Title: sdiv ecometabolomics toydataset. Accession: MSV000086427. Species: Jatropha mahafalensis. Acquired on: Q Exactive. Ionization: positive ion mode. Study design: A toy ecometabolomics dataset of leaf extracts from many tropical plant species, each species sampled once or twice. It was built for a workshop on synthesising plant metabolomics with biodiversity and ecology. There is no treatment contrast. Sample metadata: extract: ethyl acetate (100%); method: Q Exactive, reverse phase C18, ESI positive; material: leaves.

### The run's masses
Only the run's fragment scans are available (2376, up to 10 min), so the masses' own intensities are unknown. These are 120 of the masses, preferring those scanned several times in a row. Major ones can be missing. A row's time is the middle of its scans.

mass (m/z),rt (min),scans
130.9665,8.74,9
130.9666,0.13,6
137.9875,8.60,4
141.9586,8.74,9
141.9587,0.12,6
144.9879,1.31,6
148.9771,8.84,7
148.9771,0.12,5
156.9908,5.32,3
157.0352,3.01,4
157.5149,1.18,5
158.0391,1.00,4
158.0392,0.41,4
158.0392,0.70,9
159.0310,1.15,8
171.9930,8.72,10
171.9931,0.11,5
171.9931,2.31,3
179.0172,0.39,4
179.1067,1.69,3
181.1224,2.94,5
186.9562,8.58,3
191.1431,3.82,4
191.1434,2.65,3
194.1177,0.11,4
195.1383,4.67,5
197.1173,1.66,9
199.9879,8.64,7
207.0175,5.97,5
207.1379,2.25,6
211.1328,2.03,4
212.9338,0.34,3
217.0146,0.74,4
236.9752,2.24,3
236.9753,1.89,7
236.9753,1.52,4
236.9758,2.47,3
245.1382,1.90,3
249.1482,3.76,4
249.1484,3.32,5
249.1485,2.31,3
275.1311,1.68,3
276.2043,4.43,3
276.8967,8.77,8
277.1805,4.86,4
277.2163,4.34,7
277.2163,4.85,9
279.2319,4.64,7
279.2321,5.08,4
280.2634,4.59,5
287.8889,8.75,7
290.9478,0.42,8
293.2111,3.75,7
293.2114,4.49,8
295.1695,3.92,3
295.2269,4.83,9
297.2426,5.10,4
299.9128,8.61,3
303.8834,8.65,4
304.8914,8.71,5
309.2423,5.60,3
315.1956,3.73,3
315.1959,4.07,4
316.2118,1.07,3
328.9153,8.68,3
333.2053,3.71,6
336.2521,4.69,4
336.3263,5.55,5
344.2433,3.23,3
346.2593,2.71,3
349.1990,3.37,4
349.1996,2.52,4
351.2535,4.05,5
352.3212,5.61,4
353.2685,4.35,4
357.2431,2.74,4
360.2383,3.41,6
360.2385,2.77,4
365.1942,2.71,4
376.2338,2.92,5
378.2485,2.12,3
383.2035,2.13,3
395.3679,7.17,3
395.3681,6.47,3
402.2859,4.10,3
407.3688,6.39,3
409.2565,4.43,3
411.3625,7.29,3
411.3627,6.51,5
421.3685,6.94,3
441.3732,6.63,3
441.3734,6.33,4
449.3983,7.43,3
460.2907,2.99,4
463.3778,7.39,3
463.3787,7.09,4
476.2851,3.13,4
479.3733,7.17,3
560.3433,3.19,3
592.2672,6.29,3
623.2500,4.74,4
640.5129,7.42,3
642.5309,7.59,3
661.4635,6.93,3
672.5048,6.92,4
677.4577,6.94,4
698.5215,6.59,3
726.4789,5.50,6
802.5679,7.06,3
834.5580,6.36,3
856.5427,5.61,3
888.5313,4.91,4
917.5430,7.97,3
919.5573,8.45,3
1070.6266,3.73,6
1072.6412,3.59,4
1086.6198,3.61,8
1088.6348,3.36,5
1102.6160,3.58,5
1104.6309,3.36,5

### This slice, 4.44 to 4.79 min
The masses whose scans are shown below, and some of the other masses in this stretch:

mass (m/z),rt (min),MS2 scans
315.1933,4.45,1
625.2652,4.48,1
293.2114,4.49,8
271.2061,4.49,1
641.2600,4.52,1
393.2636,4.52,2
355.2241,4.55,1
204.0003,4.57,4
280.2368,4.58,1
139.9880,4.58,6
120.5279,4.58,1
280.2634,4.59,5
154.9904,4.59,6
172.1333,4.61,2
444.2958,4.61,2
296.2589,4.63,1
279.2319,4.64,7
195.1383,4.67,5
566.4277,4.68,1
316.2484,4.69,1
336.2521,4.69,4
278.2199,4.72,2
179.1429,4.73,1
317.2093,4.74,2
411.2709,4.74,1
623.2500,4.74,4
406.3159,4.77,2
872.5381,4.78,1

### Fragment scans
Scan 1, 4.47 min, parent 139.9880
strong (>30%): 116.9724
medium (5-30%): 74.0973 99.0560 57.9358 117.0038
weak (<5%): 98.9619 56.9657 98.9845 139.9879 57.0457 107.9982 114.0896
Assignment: Likely inorganic or metal-containing ion. This scan alone may not settle the call. Confidence 0.78.

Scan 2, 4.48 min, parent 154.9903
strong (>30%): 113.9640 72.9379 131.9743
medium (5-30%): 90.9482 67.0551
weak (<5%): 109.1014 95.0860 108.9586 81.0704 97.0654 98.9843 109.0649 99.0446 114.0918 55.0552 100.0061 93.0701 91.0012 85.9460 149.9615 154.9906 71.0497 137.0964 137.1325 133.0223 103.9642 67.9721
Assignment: Likely inorganic or metal-containing ion. Confidence 0.80.

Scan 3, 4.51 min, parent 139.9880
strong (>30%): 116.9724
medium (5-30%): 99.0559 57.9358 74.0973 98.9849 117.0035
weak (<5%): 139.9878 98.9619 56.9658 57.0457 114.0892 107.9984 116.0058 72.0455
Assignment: Likely inorganic or metal-containing ion. This scan alone may not settle the call. Confidence 0.78.

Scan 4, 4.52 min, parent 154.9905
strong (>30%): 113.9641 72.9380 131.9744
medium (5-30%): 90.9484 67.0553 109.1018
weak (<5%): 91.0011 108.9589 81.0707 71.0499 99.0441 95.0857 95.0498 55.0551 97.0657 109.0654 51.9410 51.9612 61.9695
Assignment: Likely inorganic or metal-containing ion. Confidence 0.80.

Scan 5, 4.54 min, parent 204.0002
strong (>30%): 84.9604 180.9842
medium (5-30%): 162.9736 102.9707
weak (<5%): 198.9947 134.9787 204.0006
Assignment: Likely inorganic or metal-containing ion. Confidence 0.80.

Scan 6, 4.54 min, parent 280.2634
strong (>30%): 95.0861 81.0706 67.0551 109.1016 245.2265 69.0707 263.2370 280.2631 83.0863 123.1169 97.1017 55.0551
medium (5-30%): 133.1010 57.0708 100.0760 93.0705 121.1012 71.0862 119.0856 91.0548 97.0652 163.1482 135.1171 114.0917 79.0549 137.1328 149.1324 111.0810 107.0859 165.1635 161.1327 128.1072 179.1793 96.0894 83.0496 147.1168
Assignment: Tentatively the lipid FA 18:2 amide (C18H33NO, [M+H]+). Confidence 0.60.
Annotated peaks:
  55.0551 C4H7+
  57.0708 C4H9+
  67.0551 C5H7+
  69.0707 C5H9+
  71.0862 C5H11+
  79.0549 C6H7+
  81.0706 C6H9+ (loss of C12H25NO)
  83.0496 C5H7O+ (loss of C13H27N)
  83.0863 C6H11+ (loss of C12H23NO)
  91.0548 C7H7+
  93.0705 C7H9+ (loss of C11H25NO)
  95.0861 C7H11+ (loss of C11H23NO)
  97.0652 C6H9O+ (loss of C12H25N)
  97.1017 C7H13+ (loss of C11H21NO)
  100.0760 C5H10NO+ (loss of C13H24)
  107.0859 C8H11+ (loss of C10H23NO)
  109.1016 C8H13+ (loss of C10H21NO)
  111.0810 C7H11O+ (loss of C11H23N)
  114.0917 C6H12NO+ (loss of C12H22)
  119.0856 C9H11+
  123.1169 C9H15+ (loss of C9H19NO)
  128.1072 C7H14NO+ (loss of C11H20)
  135.1171 C10H15+ (loss of C8H19NO)
  137.1328 C10H17+ (loss of C8H17NO)
  147.1168 C11H15+
  149.1324 C11H17+ (loss of C7H17NO)
  163.1482 C12H19+ (loss of C6H15NO)
  165.1635 C12H21+ (loss of C6H13NO)
  179.1793 C13H23+ (loss of C5H11NO)
  245.2265 C18H29+ (loss of H2O + NH3)
  263.2370 C18H31O+ (loss of NH3)
  280.2631 C18H34NO+ precursor

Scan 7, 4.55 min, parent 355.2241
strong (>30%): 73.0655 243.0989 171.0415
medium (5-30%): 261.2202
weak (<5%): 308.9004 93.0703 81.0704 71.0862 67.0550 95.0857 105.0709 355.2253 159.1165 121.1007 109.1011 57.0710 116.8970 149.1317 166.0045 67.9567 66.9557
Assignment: Tentative composition C16H36O6P+. The call may need more than this one scan. Confidence 0.62.
Annotated peaks:
  73.0655 C4H9O+
  93.0703 C7H9+
  171.0415 C4H12O5P+ (loss of C12H24O)
  243.0989 C8H20O6P+ (loss of C8H16)
  355.2253 C16H36O6P+ precursor

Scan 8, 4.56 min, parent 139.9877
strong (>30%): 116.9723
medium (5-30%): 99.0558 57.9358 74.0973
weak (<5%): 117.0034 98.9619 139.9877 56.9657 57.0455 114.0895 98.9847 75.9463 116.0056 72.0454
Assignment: Likely inorganic or metal-containing ion. This scan alone may not settle the call. Confidence 0.78.

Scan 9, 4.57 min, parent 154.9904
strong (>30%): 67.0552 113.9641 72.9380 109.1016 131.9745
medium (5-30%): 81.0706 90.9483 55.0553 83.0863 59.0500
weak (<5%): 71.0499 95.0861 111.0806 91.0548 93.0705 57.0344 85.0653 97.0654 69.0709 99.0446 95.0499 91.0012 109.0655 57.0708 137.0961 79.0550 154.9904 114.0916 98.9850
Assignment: Probably not a sample metabolite as such: iron adduct ion, FeC4H7N2O+. Confidence 0.94.

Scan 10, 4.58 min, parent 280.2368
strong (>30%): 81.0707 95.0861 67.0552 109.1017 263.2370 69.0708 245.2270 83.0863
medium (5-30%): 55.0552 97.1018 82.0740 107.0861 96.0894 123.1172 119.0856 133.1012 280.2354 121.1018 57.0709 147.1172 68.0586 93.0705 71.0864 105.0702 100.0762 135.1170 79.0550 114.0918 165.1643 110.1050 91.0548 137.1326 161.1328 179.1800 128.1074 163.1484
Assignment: Tentative composition C18H31O2+. The selected precursor is its M+1 isotope peak. Confidence 0.78.

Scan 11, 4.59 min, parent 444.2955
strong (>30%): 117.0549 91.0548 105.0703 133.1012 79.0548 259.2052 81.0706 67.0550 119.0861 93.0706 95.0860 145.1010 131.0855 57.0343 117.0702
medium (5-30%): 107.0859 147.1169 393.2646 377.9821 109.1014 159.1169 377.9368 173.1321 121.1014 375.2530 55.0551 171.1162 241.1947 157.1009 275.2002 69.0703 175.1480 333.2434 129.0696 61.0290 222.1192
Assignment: Tentative composition C23H42NO7+.
Annotated peaks:
  55.0551 C4H7+
  57.0343 C3H5O+
  61.0290 C2H5O2+
  67.0550 C5H7+
  69.0703 C5H9+
  79.0548 C6H7+
  81.0706 C6H9+
  91.0548 C7H7+
  93.0706 C7H9+
  95.0860 C7H11+
  105.0703 C8H9+
  107.0859 C8H11+
  109.1014 C8H13+
  117.0549 C5H9O3+
  117.0702 C9H9+
  119.0861 C9H11+
  129.0696 C10H9+
  131.0855 C10H11+
  145.1010 C11H13+
  147.1169 C11H15+
  157.1009 C12H13+
  159.1169 C12H15+
  175.1480 C13H19+
  333.2434 C21H33O3+

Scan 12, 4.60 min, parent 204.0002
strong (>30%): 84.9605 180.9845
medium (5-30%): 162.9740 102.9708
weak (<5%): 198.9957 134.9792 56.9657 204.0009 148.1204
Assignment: Likely inorganic or metal-containing ion. Confidence 0.80.

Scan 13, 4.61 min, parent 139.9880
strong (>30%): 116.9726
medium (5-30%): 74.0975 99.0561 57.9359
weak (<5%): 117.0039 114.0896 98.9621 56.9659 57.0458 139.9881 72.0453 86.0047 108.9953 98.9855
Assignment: Likely inorganic or metal-containing ion. This scan alone may not settle the call. Confidence 0.78.

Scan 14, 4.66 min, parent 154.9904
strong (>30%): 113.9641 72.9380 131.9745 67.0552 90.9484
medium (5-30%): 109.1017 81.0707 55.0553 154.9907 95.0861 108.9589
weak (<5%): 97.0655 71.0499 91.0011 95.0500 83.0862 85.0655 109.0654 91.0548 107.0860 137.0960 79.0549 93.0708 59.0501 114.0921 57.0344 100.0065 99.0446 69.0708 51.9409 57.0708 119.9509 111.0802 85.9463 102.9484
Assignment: Probably not a sample metabolite as such: iron adduct ion, FeC4H7N2O+. Confidence 0.95.

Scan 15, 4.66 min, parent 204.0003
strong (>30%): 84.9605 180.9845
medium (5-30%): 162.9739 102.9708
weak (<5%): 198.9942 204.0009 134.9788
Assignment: Likely inorganic or metal-containing ion. Confidence 0.80.

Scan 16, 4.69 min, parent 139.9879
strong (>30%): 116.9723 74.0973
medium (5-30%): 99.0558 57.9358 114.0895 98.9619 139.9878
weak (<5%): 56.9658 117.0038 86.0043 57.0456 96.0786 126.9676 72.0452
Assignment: Likely inorganic or metal-containing ion. This scan alone may not settle the call. Confidence 0.78.

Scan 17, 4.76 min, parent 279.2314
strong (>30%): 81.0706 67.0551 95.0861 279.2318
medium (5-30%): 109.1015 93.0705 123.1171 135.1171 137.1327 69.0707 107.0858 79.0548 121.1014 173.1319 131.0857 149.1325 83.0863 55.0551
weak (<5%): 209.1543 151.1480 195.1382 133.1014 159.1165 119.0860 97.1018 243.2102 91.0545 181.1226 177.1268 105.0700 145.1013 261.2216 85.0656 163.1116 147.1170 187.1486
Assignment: Composition C18H31O2+; not identified further. Confidence 1.00. Likely class: Fatty Acyls.
Annotated peaks:
  55.0551 C4H7+
  67.0551 C5H7+
  69.0707 C5H9+
  79.0548 C6H7+
  81.0706 C6H9+ (loss of C12H22O2)
  83.0863 C6H11+ (loss of C12H20O2)
  93.0705 C7H9+ (loss of C11H22O2)
  95.0861 C7H11+ (loss of C11H20O2)
  107.0858 C8H11+ (loss of C10H20O2)
  109.1015 C8H13+ (loss of C10H18O2)
  123.1171 C9H15+ (loss of C9H16O2)
  131.0857 C10H11+
  135.1171 C10H15+ (loss of C8H16O2)
  137.1327 C10H17+ (loss of C8H14O2)
  149.1325 C11H17+ (loss of C7H14O2)
  151.1480 C11H19+ (loss of C7H12O2)
  195.1382 C12H19O2+ (loss of C6H12)
  209.1543 C13H21O2+ (loss of C5H10)
  279.2318 C18H31O2+ precursor

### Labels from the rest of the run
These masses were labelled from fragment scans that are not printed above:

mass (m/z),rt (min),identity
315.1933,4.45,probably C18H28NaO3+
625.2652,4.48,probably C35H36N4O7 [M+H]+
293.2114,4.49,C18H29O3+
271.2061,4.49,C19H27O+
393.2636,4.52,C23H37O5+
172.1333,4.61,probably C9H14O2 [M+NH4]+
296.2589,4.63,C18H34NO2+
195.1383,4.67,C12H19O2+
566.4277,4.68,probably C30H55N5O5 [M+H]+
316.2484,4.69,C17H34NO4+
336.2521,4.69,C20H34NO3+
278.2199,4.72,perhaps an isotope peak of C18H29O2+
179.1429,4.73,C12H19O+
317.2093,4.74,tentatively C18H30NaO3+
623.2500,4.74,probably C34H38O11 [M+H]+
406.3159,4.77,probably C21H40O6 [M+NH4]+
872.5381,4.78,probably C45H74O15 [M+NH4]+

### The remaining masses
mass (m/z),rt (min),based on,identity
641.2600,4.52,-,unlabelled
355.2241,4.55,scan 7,tentatively C16H36O6P+
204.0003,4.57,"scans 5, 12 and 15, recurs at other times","probably an inorganic or metal-containing ion (perhaps background, or a peak's tail)"
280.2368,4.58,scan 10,perhaps an isotope peak of C18H31O2+
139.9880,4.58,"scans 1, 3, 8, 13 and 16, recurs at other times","probably an inorganic or metal-containing ion (perhaps background, or a peak's tail)"
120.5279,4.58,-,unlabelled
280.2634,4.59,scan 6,"tentatively FA 18:2 amide, C18H33NO [M+H]+"
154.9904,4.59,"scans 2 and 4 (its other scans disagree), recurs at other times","probably an inorganic or metal-containing ion (perhaps background, or a peak's tail)"
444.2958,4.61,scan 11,tentatively C23H42NO7+
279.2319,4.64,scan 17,C18H31O2+
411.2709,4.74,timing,probably [M+Na]+ of the molecule that gives 406.3159 (C21H40O6)

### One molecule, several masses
- At 4.77 min, 2 masses probably come from one molecule, C21H40O6: 406.3159 [M+NH4]+ and 411.2709 [M+Na]+.